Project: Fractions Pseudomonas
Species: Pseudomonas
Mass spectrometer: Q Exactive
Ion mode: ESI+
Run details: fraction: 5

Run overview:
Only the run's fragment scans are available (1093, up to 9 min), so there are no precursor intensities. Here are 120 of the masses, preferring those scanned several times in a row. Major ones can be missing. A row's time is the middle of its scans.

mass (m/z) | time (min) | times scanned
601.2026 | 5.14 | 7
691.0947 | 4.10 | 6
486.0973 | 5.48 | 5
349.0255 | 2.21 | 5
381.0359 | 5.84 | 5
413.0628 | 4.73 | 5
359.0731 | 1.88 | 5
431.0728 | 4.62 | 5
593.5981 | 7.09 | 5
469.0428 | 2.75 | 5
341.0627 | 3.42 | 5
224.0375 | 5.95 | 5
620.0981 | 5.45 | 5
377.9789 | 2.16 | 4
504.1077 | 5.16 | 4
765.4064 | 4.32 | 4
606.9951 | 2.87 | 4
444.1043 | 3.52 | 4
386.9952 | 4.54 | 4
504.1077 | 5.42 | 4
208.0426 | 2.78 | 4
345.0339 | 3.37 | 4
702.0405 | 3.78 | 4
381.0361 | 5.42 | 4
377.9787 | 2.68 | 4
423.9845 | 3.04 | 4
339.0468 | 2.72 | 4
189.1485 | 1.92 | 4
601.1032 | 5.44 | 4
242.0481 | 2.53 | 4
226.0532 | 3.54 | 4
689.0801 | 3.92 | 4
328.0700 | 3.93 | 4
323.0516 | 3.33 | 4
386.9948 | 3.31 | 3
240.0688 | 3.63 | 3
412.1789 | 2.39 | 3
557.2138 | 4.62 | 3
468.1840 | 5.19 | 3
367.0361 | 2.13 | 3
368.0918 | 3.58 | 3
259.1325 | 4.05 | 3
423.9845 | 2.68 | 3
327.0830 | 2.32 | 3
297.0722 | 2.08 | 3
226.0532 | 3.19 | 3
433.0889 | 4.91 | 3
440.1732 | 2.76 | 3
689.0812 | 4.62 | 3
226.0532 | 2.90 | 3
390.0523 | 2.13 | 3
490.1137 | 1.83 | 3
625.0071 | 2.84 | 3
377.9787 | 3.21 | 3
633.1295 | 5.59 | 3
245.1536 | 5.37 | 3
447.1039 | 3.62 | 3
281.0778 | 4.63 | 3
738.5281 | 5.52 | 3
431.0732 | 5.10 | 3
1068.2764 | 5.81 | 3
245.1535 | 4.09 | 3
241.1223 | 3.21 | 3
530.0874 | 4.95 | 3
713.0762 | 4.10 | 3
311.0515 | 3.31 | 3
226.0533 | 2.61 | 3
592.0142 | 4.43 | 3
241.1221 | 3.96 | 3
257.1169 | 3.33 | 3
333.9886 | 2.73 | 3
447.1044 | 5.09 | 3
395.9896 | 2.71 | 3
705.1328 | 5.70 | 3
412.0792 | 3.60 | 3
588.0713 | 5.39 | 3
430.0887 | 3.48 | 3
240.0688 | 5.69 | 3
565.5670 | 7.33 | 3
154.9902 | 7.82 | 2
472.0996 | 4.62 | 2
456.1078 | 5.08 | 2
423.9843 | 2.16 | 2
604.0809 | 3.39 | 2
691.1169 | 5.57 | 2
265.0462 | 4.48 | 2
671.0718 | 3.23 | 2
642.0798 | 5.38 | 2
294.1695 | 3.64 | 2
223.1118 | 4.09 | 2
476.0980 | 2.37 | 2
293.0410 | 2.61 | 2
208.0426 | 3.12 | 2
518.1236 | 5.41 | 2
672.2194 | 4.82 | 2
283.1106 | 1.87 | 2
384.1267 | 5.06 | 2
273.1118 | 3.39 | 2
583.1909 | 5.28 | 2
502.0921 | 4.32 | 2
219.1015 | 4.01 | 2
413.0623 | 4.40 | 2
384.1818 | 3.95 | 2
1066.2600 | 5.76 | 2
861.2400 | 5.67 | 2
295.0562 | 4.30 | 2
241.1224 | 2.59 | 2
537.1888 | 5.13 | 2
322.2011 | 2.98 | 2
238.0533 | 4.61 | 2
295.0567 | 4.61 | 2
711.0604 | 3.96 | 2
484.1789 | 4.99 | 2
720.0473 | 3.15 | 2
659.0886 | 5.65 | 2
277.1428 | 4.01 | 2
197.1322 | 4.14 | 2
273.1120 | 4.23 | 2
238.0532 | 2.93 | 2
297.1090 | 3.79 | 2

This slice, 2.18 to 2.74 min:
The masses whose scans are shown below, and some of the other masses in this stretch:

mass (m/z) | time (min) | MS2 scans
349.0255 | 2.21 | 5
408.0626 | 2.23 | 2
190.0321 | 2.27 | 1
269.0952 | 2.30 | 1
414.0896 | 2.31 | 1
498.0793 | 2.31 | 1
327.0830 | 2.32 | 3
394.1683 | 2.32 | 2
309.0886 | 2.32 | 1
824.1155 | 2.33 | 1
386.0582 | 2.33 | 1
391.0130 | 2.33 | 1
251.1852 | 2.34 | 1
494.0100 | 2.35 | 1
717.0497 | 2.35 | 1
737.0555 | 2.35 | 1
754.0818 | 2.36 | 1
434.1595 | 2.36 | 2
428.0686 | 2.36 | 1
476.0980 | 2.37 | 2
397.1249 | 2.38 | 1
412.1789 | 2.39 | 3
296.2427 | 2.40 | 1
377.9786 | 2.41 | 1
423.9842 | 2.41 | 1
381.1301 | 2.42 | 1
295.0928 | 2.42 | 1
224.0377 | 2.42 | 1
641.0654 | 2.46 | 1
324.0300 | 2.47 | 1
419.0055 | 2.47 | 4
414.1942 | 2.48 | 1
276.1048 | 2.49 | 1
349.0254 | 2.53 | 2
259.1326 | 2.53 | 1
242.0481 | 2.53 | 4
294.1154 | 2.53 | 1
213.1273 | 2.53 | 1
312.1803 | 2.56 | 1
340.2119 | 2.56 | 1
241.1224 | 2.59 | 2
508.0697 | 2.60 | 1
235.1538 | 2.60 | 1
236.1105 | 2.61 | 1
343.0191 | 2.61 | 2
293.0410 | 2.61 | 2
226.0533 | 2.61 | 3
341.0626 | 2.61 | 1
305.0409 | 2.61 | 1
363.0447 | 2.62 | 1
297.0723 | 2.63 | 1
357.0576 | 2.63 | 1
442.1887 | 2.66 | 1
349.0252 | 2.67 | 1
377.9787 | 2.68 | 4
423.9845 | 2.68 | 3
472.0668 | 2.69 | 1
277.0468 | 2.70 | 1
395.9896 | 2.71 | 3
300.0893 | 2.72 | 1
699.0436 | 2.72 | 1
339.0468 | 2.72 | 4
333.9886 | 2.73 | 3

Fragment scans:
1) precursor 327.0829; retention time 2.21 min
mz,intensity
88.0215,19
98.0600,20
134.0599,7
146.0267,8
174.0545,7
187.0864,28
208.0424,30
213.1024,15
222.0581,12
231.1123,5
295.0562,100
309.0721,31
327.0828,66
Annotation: Fragments: 309.0721 C14H17N2O2S2+, 295.0562 C13H15N2O2S2+. Likely formula C14H18N2O3S2 ([M+H]+, ion C14H19N2O3S2+).

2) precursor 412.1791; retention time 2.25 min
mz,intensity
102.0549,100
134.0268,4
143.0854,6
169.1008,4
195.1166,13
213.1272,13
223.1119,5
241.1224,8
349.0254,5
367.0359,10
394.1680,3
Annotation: Formula candidates: C20H30NO6S+, score 0.76. If right, neutral C20H29NO6S, [M+H]+. Assuming C20H30NO6S+: fragment formulas: 241.1224 C16H17O2+, 223.1119 C16H15O+, 213.1272 C15H17O+, 195.1166 C15H15+, 143.0854 C11H11+, 102.0549 C4H8NO2+.

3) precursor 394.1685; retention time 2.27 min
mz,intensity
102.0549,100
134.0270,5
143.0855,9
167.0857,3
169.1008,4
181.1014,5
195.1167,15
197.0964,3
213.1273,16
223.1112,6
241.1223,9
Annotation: Formula candidates: C20H28NO5S+, score 0.85. If right, neutral C20H27NO5S, [M+H]+. Assuming C20H28NO5S+: peaks explained: 213.1273 C15H17O+, 102.0549 C4H8NO2+.

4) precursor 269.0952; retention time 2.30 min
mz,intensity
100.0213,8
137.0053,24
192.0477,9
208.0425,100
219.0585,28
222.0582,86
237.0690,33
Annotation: Assigned ions: 237.0690 C11H13N2O2S+, 222.0582 C11H12NO2S+, 219.0585 C11H11N2OS+, 208.0425 C10H10NO2S+. Likely formula C12H16N2O3S ([M+H]+, ion C12H17N2O3S+).

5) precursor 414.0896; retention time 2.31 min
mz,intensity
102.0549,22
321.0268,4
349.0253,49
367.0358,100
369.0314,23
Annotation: Losses from the precursor: C2H7N to 369.0314. By mass alone: 102.0549 C4H8NO2+.

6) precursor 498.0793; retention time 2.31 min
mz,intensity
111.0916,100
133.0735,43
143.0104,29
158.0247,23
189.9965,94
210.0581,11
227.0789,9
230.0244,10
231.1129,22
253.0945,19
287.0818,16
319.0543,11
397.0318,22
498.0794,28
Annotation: Likely formula C18H25N3O6S3 ([M+Na]+, ion C18H25N3NaO6S3+). This ion alone may not settle the call.

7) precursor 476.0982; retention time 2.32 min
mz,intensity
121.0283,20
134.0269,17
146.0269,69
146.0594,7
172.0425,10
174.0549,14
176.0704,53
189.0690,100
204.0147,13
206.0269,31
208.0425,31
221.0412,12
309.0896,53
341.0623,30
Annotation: Elutes with scan 6, and together they fit one molecule, C18H25N3O6S3, as [M+Na]+ there and [M+H]+ here. The ion is then C18H26N3O6S3+.

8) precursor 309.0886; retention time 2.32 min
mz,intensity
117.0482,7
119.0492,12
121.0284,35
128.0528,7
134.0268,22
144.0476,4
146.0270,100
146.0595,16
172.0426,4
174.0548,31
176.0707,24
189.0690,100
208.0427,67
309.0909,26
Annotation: Likely calcium adduct ion: CaC14H18N2O2Na+.

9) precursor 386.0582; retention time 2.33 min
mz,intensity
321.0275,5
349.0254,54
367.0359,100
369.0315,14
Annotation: Losses from the precursor: NH3 to 369.0315. Assigned ions: 369.0315 C16H9F4N2O2S+, 321.0275 C15H5F4N2O2+. Tentative composition C16H12F4N3O2S+. Some main peaks are unassigned, so the spectrum may be mixed.

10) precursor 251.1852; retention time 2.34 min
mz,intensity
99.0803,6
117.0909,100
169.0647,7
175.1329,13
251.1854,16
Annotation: Fragment formulas: 175.1329 C9H19O3+, 117.0909 C6H13O2+, 99.0803 C6H11O+. Composition C12H27O5+; not identified further.

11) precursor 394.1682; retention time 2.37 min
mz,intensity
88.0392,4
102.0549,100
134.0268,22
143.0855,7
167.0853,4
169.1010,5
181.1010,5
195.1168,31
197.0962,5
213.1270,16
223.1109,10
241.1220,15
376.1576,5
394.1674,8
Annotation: Tentative composition C20H28NO5S+. This ion alone may not settle the call.

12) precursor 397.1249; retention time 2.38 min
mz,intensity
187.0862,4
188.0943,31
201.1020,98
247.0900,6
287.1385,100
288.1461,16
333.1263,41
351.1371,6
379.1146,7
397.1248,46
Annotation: Formula candidates: C18H25N2O4S2+, score 0.46.

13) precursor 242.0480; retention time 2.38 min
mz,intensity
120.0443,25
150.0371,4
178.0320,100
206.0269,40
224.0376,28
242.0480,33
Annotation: Assigned ions: 224.0376 C10H10NO3S+, 206.0269 C10H8NO2S+, 178.0320 C9H8NOS+, 120.0443 C7H6NO+. Likely formula C10H11NO4S ([M+H]+, ion C10H12NO4S+).
Ranked candidates for C10H11NO4S [M+H]+: O=C(O)c1ccccc1NC(CS)C(=O)O (in silico) (8%); Oc1ccccc1C1=NC(O)(C(O)O)CS1 (in silico) (4%); other (88%)

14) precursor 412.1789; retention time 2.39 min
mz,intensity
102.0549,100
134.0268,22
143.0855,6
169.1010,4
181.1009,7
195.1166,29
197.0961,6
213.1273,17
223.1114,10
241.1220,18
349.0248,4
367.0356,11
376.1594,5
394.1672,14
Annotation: Losses from the precursor: H2O to 394.1672. Tentative composition C20H30NO6S+. This scan alone may not settle the call.

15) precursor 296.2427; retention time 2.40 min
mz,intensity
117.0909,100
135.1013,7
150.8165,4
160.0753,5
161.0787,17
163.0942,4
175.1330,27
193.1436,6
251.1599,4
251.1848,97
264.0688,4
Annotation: Losses from the precursor: C2H7N to 251.1848. Assigned ions: 251.1848 C12H27O5+, 117.0909 C6H13O2+. Tentatively CCOCC(C)OCC(C)OCC(C)OCC(C)O (C14H30O5, [M+NH4]+). Likely class: Organooxygen compounds.
Ranked candidates for C14H30O5 [M+NH4]+: CCOCC(C)OCC(C)OCC(C)OCC(C)O (52%); 2-[2-[2-(2-ethoxypropoxy)propoxy]propoxy]propan-1-ol, CCOC(C)COC(C)COC(C)COC(C)CO (6%); other (42%)

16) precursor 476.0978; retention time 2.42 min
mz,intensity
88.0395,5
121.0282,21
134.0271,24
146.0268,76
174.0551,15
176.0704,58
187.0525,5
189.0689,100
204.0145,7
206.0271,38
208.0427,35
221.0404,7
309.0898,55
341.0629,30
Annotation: Elutes with scan 6, and together they fit one molecule, C18H25N3O6S3, as [M+Na]+ there and [M+H]+ here. The ion is then C18H26N3O6S3+.

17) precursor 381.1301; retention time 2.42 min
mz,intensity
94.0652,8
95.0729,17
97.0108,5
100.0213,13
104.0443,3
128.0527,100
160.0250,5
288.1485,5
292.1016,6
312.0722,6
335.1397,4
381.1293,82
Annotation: Formula candidates: C18H25N2O3S2+, score 0.55. If right, neutral C18H24N2O3S2, [M+H]+. Assuming C18H25N2O3S2+: fragment formulas: 312.0722 C14H18NO3S2+, 128.0527 C6H10NS+, 100.0213 C4H6NS+, 94.0652 C6H8N+.

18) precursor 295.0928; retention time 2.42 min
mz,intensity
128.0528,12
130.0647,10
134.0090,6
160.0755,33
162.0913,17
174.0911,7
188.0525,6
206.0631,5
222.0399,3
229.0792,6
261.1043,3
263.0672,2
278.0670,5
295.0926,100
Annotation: Likely formula C14H18N2OS2 ([M+H]+, ion C14H19N2OS2+). Likely class: Indoles and derivatives.

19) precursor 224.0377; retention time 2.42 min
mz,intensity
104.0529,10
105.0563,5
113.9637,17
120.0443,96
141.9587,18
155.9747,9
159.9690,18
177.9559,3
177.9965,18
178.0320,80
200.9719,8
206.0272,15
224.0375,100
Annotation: Fragment formulas: 206.0272 C10H8NO2S+, 178.0320 C9H8NOS+, 141.9587 C4NO3S+, 120.0443 C7H6NO+, 113.9637 C3NO2S+. Composition C10H10NO3S+; not identified further. Likely class: Carboxylic acids and derivatives.

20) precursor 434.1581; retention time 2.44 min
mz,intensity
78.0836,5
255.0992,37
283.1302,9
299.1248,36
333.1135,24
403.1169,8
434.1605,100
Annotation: Losses from the precursor: CH5N to 403.1169. Formula candidates: C23H25NNaO6+, score 0.13.

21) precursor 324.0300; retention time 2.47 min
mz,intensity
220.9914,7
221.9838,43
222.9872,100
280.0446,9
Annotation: Likely inorganic or metal-containing ion.

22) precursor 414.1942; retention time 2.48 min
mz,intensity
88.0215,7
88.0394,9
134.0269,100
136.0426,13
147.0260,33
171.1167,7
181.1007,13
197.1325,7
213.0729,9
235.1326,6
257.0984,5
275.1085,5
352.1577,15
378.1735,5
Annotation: Formula candidates: C20H32NO6S+, score 0.60. Assuming C20H32NO6S+: peaks explained: 147.0260 C9H7S+, 134.0269 C4H8NO2S+.

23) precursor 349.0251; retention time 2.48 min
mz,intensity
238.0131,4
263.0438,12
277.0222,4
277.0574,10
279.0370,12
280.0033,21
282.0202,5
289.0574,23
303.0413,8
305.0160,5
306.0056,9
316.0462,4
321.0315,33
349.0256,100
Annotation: Formula candidates: C12H14ClN2O6S+, score 0.19.

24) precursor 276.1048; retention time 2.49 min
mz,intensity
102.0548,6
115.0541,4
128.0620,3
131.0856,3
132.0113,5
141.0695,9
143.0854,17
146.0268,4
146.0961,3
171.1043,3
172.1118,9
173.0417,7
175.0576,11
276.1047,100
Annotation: Fragment formulas: 175.0576 C11H11S+, 173.0417 C11H9S+, 172.1118 C12H14N+, 143.0854 C11H11+, 141.0695 C11H9+, 102.0548 C4H8NO2+. Tentative composition C15H18NO2S+.

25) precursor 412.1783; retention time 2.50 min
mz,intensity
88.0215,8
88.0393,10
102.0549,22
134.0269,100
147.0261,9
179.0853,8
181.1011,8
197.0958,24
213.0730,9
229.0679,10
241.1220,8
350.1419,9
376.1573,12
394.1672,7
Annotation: Losses from the precursor: 2 H2O to 376.1573. Fragments: 376.1573 C20H26NO4S+, 350.1419 C18H24NO4S+, 197.0958 C14H13O+, 134.0269 C4H8NO2S+, 102.0549 C4H8NO2+, 88.0393 C3H6NO2+. Tentative composition C20H30NO6S+.

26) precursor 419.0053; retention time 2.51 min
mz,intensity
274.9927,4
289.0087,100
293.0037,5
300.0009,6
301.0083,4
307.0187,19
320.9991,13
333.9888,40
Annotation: Likely iron adduct ion: FeC17H15O9+.

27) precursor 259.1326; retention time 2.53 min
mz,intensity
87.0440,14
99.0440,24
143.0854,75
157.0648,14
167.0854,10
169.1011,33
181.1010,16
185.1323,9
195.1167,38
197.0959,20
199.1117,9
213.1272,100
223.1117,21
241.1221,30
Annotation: Fragments: 213.1272 C15H17O+, 195.1167 C15H15+, 169.1011 C13H13+, 143.0854 C11H11+. Composition C16H19O3+; not identified further.

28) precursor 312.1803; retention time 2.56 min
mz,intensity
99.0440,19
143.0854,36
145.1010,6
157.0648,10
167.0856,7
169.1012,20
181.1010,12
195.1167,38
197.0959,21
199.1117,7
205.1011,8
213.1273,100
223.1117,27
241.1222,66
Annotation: Peaks explained: 241.1222 C16H17O2+, 223.1117 C16H15O+, 213.1273 C15H17O+, 197.0959 C14H13O+, 195.1167 C15H15+, 143.0854 C11H11+. Likely formula C16H22O5 ([M+NH4]+, ion C16H26NO5+).

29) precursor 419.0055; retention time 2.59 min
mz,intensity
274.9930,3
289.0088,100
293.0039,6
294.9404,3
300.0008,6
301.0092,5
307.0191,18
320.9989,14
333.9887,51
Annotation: Likely iron adduct ion: FeC17H15O9+.

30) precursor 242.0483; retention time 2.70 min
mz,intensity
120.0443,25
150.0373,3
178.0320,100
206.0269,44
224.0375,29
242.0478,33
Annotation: Assigned ions: 224.0375 C10H10NO3S+, 206.0269 C10H8NO2S+, 178.0320 C9H8NOS+, 120.0443 C7H6NO+. Likely formula C10H11NO4S ([M+H]+, ion C10H12NO4S+).
Ranked candidates for C10H11NO4S [M+H]+: O=C(O)c1ccccc1NC(CS)C(=O)O (in silico) (8%); Oc1ccccc1C1=NC(O)(C(O)O)CS1 (in silico) (4%); other (88%)

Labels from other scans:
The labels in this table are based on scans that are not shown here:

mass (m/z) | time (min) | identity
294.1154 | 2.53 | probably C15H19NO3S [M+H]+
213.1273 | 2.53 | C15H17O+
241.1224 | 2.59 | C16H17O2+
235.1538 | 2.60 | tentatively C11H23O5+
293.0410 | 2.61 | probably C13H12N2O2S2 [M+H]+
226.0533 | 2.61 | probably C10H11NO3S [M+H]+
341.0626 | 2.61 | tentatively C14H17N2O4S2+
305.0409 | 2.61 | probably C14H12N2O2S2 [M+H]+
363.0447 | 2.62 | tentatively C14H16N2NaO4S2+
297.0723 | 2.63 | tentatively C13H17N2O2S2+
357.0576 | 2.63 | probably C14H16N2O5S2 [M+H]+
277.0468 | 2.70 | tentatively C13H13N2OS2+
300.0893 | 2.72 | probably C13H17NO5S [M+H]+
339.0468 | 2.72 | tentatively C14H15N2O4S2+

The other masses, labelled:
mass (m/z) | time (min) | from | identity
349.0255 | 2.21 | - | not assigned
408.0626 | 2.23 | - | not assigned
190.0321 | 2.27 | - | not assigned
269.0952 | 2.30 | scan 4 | probably C12H16N2O3S [M+H]+
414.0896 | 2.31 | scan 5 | not assigned
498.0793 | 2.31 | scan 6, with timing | probably [M+Na]+ of the molecule that gives 476.0980 (C18H25N3O6S3)
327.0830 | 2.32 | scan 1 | probably C14H18N2O3S2 [M+H]+
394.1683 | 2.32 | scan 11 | tentatively C20H28NO5S+
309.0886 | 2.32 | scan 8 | probably a calcium adduct ion
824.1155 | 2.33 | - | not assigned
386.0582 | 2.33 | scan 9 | tentatively C16H12F4N3O2S+ (the spectrum may be mixed)
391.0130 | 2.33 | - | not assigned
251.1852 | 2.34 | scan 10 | C12H27O5+
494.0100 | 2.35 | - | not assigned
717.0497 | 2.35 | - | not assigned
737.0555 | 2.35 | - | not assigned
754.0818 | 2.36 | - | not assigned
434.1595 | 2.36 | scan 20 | not assigned
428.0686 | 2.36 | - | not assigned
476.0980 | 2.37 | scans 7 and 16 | probably C18H25N3O6S3 [M+H]+
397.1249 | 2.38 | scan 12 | not assigned
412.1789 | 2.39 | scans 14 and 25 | tentatively C20H30NO6S+
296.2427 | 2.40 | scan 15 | tentatively CCOCC(C)OCC(C)OCC(C)OCC(C)O, C14H30O5 [M+NH4]+, usually a lab contaminant
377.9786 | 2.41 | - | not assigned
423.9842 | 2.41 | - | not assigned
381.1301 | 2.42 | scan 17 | not assigned
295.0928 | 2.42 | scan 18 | probably C14H18N2OS2 [M+H]+
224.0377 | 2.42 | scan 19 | C10H10NO3S+
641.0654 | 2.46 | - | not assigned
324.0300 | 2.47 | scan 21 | probably an inorganic or metal-containing ion
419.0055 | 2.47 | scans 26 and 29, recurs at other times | probably an iron adduct ion (perhaps background, or a peak's tail)
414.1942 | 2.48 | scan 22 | not assigned
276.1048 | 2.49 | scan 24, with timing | probably [M+H-H2O]+ of the molecule that gives 294.1154 (C15H19NO3S)
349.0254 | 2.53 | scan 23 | not assigned
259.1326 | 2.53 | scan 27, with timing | probably [M+H-2H2O]+ of the molecule that gives 312.1803 (C16H22O5)
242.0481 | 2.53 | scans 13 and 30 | probably C10H11NO4S [M+H]+
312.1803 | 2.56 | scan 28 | probably C16H22O5 [M+NH4]+
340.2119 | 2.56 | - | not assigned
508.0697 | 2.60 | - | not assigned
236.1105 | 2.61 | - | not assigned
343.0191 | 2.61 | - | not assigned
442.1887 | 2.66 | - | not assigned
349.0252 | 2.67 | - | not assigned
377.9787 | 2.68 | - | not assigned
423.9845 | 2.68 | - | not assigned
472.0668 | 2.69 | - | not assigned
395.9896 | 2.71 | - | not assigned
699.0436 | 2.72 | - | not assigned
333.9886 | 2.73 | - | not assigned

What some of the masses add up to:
- At 2.37 min, 2 masses probably come from one molecule, C18H25N3O6S3: 476.0980 [M+H]+ and 498.0793 [M+Na]+.
- At 2.53 min, 2 masses probably come from one molecule, C15H19NO3S: 294.1154 [M+H]+ and 276.1048 [M+H-H2O]+.
- At 2.56 min, 2 masses probably come from one molecule, C16H22O5: 312.1803 [M+NH4]+ and 259.1326 [M+H-2H2O]+.